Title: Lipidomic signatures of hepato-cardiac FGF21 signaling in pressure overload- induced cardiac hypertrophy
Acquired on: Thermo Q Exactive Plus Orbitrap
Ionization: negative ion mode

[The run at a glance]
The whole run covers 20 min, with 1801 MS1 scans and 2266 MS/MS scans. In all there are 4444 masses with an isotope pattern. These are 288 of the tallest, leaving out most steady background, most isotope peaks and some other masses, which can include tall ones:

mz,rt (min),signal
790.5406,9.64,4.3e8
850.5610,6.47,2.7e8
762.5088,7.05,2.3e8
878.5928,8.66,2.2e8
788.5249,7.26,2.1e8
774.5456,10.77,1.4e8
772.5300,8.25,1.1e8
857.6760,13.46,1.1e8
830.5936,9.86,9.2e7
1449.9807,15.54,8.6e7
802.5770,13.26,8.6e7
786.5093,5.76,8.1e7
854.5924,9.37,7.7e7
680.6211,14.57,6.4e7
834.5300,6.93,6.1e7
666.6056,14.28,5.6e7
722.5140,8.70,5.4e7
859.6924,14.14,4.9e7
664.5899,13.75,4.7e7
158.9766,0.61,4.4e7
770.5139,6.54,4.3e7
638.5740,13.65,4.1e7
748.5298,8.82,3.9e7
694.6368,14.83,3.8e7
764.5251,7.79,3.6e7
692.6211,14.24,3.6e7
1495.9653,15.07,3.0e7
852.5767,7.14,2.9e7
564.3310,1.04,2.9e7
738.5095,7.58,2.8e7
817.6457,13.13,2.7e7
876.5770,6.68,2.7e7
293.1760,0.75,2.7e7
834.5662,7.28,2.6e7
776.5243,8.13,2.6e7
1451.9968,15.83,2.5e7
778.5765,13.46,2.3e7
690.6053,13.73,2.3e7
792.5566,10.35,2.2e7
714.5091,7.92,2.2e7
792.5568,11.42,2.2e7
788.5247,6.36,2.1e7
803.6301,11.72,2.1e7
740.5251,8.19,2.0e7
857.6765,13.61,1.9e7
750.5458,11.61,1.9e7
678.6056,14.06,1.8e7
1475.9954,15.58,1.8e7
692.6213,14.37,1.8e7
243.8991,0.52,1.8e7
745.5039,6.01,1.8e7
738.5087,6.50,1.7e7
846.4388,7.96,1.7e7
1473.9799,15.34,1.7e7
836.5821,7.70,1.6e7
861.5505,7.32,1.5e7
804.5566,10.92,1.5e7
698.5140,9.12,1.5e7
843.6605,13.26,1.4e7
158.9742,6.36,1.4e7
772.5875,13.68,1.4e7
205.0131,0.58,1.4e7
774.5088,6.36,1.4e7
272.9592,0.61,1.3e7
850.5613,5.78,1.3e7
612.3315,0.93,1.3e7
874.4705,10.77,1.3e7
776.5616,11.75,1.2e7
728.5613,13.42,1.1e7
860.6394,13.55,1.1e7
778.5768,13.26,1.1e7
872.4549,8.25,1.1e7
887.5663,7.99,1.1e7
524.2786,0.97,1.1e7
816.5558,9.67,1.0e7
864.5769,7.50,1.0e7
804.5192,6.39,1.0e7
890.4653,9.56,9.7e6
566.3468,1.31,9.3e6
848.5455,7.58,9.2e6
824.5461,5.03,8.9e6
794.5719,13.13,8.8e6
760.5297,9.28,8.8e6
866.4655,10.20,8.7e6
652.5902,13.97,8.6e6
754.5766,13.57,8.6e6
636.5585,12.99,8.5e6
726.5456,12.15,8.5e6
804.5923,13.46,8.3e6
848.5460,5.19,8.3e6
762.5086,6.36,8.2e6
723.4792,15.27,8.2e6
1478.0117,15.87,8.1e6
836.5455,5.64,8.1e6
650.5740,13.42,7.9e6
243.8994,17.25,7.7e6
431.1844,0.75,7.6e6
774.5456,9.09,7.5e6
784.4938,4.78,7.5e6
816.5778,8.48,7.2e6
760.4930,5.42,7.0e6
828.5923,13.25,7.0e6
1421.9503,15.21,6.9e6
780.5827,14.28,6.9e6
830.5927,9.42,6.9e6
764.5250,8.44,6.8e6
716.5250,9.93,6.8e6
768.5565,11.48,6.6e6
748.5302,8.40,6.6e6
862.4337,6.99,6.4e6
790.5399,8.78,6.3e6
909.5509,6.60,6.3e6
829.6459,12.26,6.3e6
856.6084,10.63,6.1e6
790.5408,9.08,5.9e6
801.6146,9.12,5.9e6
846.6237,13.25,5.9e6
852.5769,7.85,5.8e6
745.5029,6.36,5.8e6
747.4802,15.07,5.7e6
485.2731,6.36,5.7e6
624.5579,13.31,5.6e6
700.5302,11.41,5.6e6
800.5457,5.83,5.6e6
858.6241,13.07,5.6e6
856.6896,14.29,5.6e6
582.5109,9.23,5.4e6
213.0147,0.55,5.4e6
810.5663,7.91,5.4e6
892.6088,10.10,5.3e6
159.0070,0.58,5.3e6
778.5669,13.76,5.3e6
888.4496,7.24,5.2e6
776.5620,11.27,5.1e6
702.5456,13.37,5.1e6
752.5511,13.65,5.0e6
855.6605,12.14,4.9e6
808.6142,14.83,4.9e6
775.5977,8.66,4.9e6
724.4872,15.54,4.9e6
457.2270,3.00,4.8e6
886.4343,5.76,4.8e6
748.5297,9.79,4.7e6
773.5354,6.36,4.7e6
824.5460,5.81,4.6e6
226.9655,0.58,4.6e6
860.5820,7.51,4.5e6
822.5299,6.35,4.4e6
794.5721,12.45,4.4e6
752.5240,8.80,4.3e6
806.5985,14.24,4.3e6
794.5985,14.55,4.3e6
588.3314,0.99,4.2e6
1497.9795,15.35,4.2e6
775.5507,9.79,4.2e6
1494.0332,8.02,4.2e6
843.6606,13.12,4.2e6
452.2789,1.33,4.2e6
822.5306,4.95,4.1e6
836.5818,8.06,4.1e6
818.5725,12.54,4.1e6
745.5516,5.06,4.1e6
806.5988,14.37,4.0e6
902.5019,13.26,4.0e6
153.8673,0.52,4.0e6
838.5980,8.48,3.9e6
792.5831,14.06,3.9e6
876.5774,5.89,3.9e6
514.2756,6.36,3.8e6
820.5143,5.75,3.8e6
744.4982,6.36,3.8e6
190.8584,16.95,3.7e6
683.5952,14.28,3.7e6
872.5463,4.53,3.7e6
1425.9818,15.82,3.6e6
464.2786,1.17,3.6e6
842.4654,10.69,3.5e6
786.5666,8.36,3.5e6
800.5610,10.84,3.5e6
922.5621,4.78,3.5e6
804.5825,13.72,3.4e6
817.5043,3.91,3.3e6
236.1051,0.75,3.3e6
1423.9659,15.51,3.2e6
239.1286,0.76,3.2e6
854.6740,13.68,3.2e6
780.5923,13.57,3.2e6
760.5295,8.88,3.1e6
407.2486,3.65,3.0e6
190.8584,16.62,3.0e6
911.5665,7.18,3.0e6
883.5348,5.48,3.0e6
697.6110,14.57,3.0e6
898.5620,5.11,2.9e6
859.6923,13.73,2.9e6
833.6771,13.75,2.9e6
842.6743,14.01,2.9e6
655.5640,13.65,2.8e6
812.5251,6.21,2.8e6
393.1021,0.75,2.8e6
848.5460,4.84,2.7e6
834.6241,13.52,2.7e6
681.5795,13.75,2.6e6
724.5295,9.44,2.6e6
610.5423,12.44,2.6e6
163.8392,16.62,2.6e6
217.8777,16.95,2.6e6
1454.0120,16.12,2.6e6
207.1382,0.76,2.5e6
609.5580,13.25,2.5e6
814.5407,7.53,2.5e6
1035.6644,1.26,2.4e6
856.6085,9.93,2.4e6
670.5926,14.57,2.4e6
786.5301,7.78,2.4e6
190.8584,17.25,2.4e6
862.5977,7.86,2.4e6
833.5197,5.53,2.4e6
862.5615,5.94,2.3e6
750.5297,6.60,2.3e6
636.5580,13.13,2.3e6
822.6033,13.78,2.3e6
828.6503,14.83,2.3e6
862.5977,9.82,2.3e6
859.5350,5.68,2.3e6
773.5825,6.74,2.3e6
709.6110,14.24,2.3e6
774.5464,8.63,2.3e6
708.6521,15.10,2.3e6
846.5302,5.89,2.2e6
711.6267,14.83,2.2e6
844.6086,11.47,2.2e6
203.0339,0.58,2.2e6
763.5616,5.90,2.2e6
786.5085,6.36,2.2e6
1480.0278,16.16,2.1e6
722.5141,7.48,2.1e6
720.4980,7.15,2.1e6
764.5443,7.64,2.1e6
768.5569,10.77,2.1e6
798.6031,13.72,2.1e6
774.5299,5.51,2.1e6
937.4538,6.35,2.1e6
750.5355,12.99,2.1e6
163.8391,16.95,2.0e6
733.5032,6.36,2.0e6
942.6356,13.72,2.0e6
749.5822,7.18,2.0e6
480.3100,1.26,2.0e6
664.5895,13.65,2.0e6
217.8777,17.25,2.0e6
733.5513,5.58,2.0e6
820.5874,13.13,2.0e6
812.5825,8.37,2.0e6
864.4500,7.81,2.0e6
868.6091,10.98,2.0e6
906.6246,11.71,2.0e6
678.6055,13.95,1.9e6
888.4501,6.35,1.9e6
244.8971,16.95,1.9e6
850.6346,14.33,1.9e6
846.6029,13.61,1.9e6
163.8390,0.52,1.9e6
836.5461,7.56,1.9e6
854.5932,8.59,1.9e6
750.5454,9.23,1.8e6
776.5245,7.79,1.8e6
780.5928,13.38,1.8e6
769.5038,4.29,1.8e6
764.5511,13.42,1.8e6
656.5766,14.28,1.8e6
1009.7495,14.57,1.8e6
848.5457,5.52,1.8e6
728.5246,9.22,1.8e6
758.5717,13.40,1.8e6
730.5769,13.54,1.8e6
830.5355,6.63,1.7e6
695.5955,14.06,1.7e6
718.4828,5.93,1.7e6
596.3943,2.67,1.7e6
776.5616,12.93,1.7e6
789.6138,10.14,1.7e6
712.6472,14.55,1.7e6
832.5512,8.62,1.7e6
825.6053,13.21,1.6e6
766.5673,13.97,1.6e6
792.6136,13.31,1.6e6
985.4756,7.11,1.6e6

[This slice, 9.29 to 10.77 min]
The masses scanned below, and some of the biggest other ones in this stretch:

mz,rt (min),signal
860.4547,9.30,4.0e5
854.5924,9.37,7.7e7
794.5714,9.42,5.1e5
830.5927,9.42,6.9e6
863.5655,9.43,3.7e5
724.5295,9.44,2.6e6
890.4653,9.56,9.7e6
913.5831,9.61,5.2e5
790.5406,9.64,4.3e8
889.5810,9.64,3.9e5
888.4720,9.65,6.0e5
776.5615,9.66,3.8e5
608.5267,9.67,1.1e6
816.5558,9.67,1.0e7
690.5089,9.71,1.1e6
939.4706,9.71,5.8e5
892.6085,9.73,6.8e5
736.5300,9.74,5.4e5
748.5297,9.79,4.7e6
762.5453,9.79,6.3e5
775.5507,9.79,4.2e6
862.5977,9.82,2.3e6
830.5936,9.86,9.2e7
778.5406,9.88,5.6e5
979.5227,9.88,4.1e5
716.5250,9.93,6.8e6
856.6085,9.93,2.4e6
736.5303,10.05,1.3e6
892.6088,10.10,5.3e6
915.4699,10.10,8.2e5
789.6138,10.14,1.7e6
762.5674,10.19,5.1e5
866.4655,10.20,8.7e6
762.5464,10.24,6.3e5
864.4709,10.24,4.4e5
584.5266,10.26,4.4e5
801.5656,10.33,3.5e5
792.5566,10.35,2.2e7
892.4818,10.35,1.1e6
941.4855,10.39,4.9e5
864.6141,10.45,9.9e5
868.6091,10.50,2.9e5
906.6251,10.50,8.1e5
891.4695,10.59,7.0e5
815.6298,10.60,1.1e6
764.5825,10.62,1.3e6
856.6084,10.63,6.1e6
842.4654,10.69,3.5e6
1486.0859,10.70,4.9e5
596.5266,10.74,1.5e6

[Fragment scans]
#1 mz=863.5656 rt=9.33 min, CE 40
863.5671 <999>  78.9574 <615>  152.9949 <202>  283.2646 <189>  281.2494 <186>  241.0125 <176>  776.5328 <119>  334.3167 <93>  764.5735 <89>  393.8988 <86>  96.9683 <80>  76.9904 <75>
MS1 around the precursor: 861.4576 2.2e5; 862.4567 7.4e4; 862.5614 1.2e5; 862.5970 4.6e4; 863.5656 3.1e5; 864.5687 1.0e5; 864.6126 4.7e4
phosphatidylinositol; PI 18:0_18:1; C45H85O13P; [M-H]-.

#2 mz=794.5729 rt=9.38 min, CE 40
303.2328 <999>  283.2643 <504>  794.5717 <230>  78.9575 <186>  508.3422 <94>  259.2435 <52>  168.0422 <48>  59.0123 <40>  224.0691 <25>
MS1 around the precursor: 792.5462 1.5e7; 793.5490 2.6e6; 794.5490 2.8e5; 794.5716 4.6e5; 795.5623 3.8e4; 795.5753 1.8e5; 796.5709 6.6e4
The ion is C45H81NO8P-. Likely class: Glycerophospholipids.

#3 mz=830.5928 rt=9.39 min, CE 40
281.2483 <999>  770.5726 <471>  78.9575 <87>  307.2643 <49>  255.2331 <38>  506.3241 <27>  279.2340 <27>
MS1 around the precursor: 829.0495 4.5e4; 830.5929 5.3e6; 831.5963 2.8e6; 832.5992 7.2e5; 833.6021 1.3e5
Lipid: PC 18:1_18:1 (C44H84NO8P, [M+HCOO]-).

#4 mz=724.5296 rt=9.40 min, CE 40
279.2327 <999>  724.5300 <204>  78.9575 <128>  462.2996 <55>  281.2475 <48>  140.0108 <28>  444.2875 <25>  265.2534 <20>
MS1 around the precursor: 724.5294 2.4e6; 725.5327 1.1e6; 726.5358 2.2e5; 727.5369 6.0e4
C41H75NO7P-; most likely C41H76NO7P as [M-H]-. No structure assigned. Likely class: Glycerophospholipids.

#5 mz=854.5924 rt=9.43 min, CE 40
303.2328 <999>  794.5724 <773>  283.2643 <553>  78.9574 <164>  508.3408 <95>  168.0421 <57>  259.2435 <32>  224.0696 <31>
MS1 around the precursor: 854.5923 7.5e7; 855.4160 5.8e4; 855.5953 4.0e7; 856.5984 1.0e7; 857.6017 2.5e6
Level 3: PC 18:0_20:4 | C46H84NO8P | [M+HCOO]-.

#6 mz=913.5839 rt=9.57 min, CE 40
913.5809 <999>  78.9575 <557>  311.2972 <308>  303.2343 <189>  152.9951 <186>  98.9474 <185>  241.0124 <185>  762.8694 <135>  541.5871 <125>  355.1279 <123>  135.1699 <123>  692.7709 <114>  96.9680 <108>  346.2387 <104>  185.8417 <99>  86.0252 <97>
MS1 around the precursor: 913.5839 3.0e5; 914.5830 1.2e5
[M-H]- of PI 20:0_20:4, C49H87O13P (rule-based lipid annotation).

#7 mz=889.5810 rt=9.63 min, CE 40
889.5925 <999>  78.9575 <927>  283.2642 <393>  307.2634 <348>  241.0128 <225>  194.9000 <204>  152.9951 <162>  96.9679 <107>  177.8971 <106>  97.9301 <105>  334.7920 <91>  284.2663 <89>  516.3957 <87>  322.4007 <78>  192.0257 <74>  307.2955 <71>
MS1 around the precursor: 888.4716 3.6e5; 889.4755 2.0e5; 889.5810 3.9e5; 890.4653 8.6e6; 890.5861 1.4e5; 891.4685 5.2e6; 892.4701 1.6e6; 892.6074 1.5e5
Fragment formulas: 307.2634 C20H35O2-, 283.2642 C18H35O2-, 152.9951 C3H6O5P-. The fragments point to phosphatidylinositol: PI 18:0_20:2, C47H87O13P, [M-H]-.

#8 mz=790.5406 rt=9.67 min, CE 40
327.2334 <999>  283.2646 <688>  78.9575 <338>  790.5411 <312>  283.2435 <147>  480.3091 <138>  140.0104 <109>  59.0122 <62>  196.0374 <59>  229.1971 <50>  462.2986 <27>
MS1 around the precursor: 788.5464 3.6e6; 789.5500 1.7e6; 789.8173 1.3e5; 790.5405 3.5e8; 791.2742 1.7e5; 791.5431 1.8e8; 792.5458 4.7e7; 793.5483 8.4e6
Peaks explained: 327.2334 C22H31O2-, 283.2646 C18H35O2-, 283.2435 C21H31-. phosphatidylethanolamine; PE 18:0_22:6; C45H78NO8P; [M-H]-.

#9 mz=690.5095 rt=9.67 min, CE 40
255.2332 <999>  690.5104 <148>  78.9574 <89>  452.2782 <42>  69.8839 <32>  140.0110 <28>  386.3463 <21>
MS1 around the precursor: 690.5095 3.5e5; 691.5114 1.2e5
Peaks explained: 452.2782 C21H43NO7P-, 255.2332 C16H31O2-. The fragments point to phosphatidylethanolamine: PE 16:0_16:0, C37H74NO8P, [M-H]-.

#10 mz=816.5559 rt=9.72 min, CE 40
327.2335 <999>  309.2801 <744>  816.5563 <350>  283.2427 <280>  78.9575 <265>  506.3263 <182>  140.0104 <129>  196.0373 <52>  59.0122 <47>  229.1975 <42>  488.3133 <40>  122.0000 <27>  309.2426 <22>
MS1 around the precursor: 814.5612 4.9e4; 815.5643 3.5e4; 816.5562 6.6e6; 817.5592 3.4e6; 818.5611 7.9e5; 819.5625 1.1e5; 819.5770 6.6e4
The fragments point to phosphatidylethanolamine: PE 20:1_22:6, C47H80NO8P, [M-H]-.

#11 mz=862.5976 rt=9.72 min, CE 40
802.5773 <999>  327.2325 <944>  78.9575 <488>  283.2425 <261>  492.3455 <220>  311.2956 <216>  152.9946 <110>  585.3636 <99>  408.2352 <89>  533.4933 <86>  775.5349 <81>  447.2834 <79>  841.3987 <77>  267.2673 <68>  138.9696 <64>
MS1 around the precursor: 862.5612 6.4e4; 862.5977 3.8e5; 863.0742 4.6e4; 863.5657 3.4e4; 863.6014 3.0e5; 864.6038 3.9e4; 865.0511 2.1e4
Fragment formulas: 802.5773 C47H81NO7P-, 533.4933 C35H65O3-, 492.3455 C25H51NO6P-, 327.2325 C22H31O2-, 311.2956 C20H39O2-, 283.2425 C21H31-. C49H85NO9P-; most likely C48H84NO7P as [M+HCOO]-. No structure assigned. Likely class: Glycerophospholipids.

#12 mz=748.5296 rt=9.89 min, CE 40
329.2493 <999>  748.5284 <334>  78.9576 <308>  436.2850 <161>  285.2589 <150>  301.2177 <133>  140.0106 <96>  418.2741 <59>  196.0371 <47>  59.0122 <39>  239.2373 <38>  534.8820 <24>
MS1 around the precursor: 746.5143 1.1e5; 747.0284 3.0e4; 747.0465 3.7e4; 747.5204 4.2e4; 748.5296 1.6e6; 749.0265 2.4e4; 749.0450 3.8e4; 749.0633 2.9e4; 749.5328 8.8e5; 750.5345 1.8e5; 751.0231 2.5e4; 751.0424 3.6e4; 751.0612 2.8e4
C43H75NO7P-; most likely C43H76NO7P as [M-H]-. No structure assigned. Likely class: Glycerophospholipids.

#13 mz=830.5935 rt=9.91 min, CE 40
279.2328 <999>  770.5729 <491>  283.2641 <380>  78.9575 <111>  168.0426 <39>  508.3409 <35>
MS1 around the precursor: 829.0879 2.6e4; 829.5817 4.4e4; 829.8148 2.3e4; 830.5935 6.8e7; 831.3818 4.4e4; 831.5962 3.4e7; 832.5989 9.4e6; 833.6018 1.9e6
Fragment formulas: 283.2641 C18H35O2-, 279.2328 C18H31O2-. PC 18:0_18:2, C44H84NO8P, [M+HCOO]-; phosphatidylcholine by its class-specific fragments.

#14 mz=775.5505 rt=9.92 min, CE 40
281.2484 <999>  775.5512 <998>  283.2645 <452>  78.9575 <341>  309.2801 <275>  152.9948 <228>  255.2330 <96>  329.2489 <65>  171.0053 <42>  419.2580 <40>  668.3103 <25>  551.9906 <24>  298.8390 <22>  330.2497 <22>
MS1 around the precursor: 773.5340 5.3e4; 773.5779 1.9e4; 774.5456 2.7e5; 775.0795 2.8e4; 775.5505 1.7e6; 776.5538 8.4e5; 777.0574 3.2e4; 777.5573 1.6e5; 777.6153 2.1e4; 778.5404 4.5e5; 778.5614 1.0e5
Fragments: 309.2801 C20H37O2-, 283.2645 C18H35O2-, 281.2484 C18H33O2-, 152.9948 C3H6O5P-. The fragments point to phosphatidylglycerol (or its isomer BMP): PG 18:0_18:1, C42H81O10P, [M-H]-.

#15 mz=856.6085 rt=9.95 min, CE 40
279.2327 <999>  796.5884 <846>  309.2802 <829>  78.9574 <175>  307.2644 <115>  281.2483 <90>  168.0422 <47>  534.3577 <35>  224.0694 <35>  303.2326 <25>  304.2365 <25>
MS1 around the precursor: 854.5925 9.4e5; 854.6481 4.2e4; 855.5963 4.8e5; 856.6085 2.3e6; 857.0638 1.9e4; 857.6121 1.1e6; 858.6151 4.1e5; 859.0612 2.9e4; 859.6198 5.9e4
Fragment formulas: 309.2802 C20H37O2-, 279.2327 C18H31O2-. Fragments are those of a phosphatidylcholine. Mass fits PC 18:2_20:1, C46H86NO8P, as [M+HCOO]-. Double-bond positions are not determined.

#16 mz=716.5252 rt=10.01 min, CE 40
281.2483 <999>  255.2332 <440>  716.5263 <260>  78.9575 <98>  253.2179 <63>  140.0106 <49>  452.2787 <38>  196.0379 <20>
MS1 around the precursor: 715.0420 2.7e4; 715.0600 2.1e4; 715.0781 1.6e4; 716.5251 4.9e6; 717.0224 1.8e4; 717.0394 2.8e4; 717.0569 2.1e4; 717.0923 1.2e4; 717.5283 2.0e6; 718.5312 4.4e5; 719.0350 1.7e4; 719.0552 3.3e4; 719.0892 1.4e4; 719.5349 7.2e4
Fragments: 281.2483 C18H33O2-, 255.2332 C16H31O2-, 253.2179 C16H29O2-. PE 16:0_18:1, C39H76NO8P, [M-H]-; phosphatidylethanolamine by its class-specific fragments. Double-bond positions are not determined.

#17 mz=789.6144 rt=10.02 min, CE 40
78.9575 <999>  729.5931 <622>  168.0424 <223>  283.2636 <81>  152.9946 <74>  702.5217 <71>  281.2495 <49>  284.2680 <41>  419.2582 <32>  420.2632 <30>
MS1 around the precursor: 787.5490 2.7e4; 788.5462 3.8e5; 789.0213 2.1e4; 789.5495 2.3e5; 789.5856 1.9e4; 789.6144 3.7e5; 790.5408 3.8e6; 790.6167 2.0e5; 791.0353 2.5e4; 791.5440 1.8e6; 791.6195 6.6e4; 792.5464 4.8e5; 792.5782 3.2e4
Peaks explained: 729.5931 C41H82N2O6P-, 283.2636 C18H35O2-, 168.0424 C4H11NO4P-. Level 3: SM 37:1;O2 | C42H85N2O6P | [M+HCOO]-.

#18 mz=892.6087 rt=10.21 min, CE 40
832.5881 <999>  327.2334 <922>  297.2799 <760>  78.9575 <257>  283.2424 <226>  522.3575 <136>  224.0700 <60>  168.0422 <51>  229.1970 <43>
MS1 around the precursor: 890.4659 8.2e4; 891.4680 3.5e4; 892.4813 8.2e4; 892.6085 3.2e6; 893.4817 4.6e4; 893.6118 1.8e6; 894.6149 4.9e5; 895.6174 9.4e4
Assigned product ions: 832.5881 C48H83NO8P-, 327.2334 C22H31O2-, 297.2799 C19H37O2-, 283.2424 C21H31-. phosphatidylcholine; PC 19:0_22:6; C49H86NO8P; [M+HCOO]-.

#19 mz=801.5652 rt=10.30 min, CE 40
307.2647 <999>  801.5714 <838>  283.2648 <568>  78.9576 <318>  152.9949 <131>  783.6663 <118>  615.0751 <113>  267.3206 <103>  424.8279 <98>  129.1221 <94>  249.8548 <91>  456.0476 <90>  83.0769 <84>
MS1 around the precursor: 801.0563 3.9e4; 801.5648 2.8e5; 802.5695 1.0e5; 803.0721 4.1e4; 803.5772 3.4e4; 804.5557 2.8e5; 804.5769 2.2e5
The fragments point to phosphatidylglycerol (or its isomer BMP): PG 18:0_20:2, C44H83O10P, [M-H]-.

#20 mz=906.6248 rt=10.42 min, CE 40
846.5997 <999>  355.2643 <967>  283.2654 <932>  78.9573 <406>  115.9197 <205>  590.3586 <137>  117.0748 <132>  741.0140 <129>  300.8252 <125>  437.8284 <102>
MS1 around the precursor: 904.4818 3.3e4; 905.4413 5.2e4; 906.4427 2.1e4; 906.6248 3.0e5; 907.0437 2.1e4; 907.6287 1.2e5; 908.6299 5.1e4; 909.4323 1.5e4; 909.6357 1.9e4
Assigned product ions: 846.5997 C49H85NO8P-, 355.2643 C24H35O2-. Level 3: PC 18:0_24:6 | C50H88NO8P | [M+HCOO]-. Double-bond positions are not determined.

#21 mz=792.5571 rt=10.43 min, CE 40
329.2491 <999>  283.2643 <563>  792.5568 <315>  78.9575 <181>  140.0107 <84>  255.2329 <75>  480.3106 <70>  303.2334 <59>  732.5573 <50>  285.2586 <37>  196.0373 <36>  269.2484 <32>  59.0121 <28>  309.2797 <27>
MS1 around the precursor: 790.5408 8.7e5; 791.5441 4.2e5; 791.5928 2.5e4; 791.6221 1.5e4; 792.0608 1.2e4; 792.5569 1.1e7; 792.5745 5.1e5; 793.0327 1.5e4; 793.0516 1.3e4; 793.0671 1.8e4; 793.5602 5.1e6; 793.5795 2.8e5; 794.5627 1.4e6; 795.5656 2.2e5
PE 18:0_22:5, C45H80NO8P, [M-H]-; phosphatidylethanolamine by its class-specific fragments.

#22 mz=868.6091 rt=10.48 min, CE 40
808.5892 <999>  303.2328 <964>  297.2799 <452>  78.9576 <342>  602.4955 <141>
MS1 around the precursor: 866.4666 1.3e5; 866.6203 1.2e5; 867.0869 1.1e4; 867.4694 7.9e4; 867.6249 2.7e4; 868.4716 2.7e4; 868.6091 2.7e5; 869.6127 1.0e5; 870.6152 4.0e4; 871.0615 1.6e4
Assigned product ions: 303.2328 C20H31O2-, 297.2799 C19H37O2-. The fragments point to phosphatidylcholine: PC 19:0_20:4, C47H86NO8P, [M+HCOO]-.

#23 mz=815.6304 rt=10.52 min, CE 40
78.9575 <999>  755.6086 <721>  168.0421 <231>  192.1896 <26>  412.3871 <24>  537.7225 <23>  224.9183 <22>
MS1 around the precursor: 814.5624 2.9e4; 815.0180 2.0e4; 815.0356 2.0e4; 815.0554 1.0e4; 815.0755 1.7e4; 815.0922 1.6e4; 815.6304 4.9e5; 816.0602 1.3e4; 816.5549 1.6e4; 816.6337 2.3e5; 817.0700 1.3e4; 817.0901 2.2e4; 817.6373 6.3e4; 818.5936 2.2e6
Fragments: 755.6086 C43H84N2O6P-, 168.0421 C4H11NO4P-. sphingomyelin; SM 39:2;O2; C44H87N2O6P; [M+HCOO]-.

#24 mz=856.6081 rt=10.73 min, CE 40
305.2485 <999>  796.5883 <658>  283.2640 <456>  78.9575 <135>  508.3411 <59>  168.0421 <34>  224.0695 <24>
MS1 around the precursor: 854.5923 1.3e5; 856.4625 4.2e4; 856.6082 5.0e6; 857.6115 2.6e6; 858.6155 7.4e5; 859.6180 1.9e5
Peaks explained: 508.3411 C25H51NO7P-, 305.2485 C20H33O2-, 283.2640 C18H35O2-. phosphatidylcholine; PC 18:0_20:3; C46H86NO8P; [M+HCOO]-.

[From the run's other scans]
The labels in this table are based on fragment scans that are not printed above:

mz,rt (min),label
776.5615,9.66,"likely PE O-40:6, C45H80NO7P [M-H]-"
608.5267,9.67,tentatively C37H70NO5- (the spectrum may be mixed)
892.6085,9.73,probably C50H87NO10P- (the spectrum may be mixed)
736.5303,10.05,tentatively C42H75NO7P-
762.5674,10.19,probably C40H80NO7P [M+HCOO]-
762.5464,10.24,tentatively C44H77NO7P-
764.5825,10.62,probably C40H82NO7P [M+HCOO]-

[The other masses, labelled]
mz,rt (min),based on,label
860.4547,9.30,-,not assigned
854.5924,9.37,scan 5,"PC 18:0_20:4, C46H84NO8P [M+HCOO]-"
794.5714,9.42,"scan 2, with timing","C45H81NO8P-, probably an in-source fragment of the molecule that gives 854.5924 (PC 18:0_20:4)"
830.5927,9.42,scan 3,"PC 18:1_18:1, C44H84NO8P [M+HCOO]-"
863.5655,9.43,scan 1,"PI 18:0_18:1, C45H85O13P [M-H]-"
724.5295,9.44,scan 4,probably C41H76NO7P [M-H]-
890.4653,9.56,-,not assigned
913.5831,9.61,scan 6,"PI 20:0_20:4, C49H87O13P [M-H]-"
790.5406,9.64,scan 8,"PE 18:0_22:6, C45H78NO8P [M-H]-"
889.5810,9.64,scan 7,"PI 18:0_20:2, C47H87O13P [M-H]-"
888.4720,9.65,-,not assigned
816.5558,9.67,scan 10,"PE 20:1_22:6, C47H80NO8P [M-H]-"
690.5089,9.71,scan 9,"PE 16:0_16:0, C37H74NO8P [M-H]-"
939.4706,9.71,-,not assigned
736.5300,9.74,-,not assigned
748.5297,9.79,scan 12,probably C43H76NO7P [M-H]-
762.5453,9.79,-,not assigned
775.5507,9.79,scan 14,"PG 18:0_18:1 or its isomer BMP, C42H81O10P [M-H]-"
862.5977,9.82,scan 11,probably C48H84NO7P [M+HCOO]-
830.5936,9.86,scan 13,"PC 18:0_18:2, C44H84NO8P [M+HCOO]-"
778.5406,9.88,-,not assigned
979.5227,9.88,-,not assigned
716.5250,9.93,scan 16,"PE 16:0_18:1, C39H76NO8P [M-H]-"
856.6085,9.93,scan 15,"PC 18:2_20:1, C46H86NO8P [M+HCOO]-"
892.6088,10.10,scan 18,"PC 19:0_22:6, C49H86NO8P [M+HCOO]-"
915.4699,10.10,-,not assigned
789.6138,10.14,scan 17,"SM 37:1;O2, C42H85N2O6P [M+HCOO]-"
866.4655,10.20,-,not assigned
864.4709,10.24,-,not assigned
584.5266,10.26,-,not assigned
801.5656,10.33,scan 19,"PG 18:0_20:2 or its isomer BMP, C44H83O10P [M-H]-"
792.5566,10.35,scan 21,"PE 18:0_22:5, C45H80NO8P [M-H]-"
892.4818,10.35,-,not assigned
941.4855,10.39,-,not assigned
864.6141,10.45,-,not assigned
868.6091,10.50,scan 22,"PC 19:0_20:4, C47H86NO8P [M+HCOO]-"
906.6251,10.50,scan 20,"PC 18:0_24:6, C50H88NO8P [M+HCOO]-"
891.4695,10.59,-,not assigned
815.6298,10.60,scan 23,"SM 39:2;O2, C44H87N2O6P [M+HCOO]-"
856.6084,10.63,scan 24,"PC 18:0_20:3, C46H86NO8P [M+HCOO]-"
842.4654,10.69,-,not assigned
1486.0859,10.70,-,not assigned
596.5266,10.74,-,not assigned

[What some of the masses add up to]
- At 9.37 min, 2 masses probably come from one molecule, PC 18:0_20:4 (C46H84NO8P): 854.5924 [M+HCOO]- and 794.5714 fragment.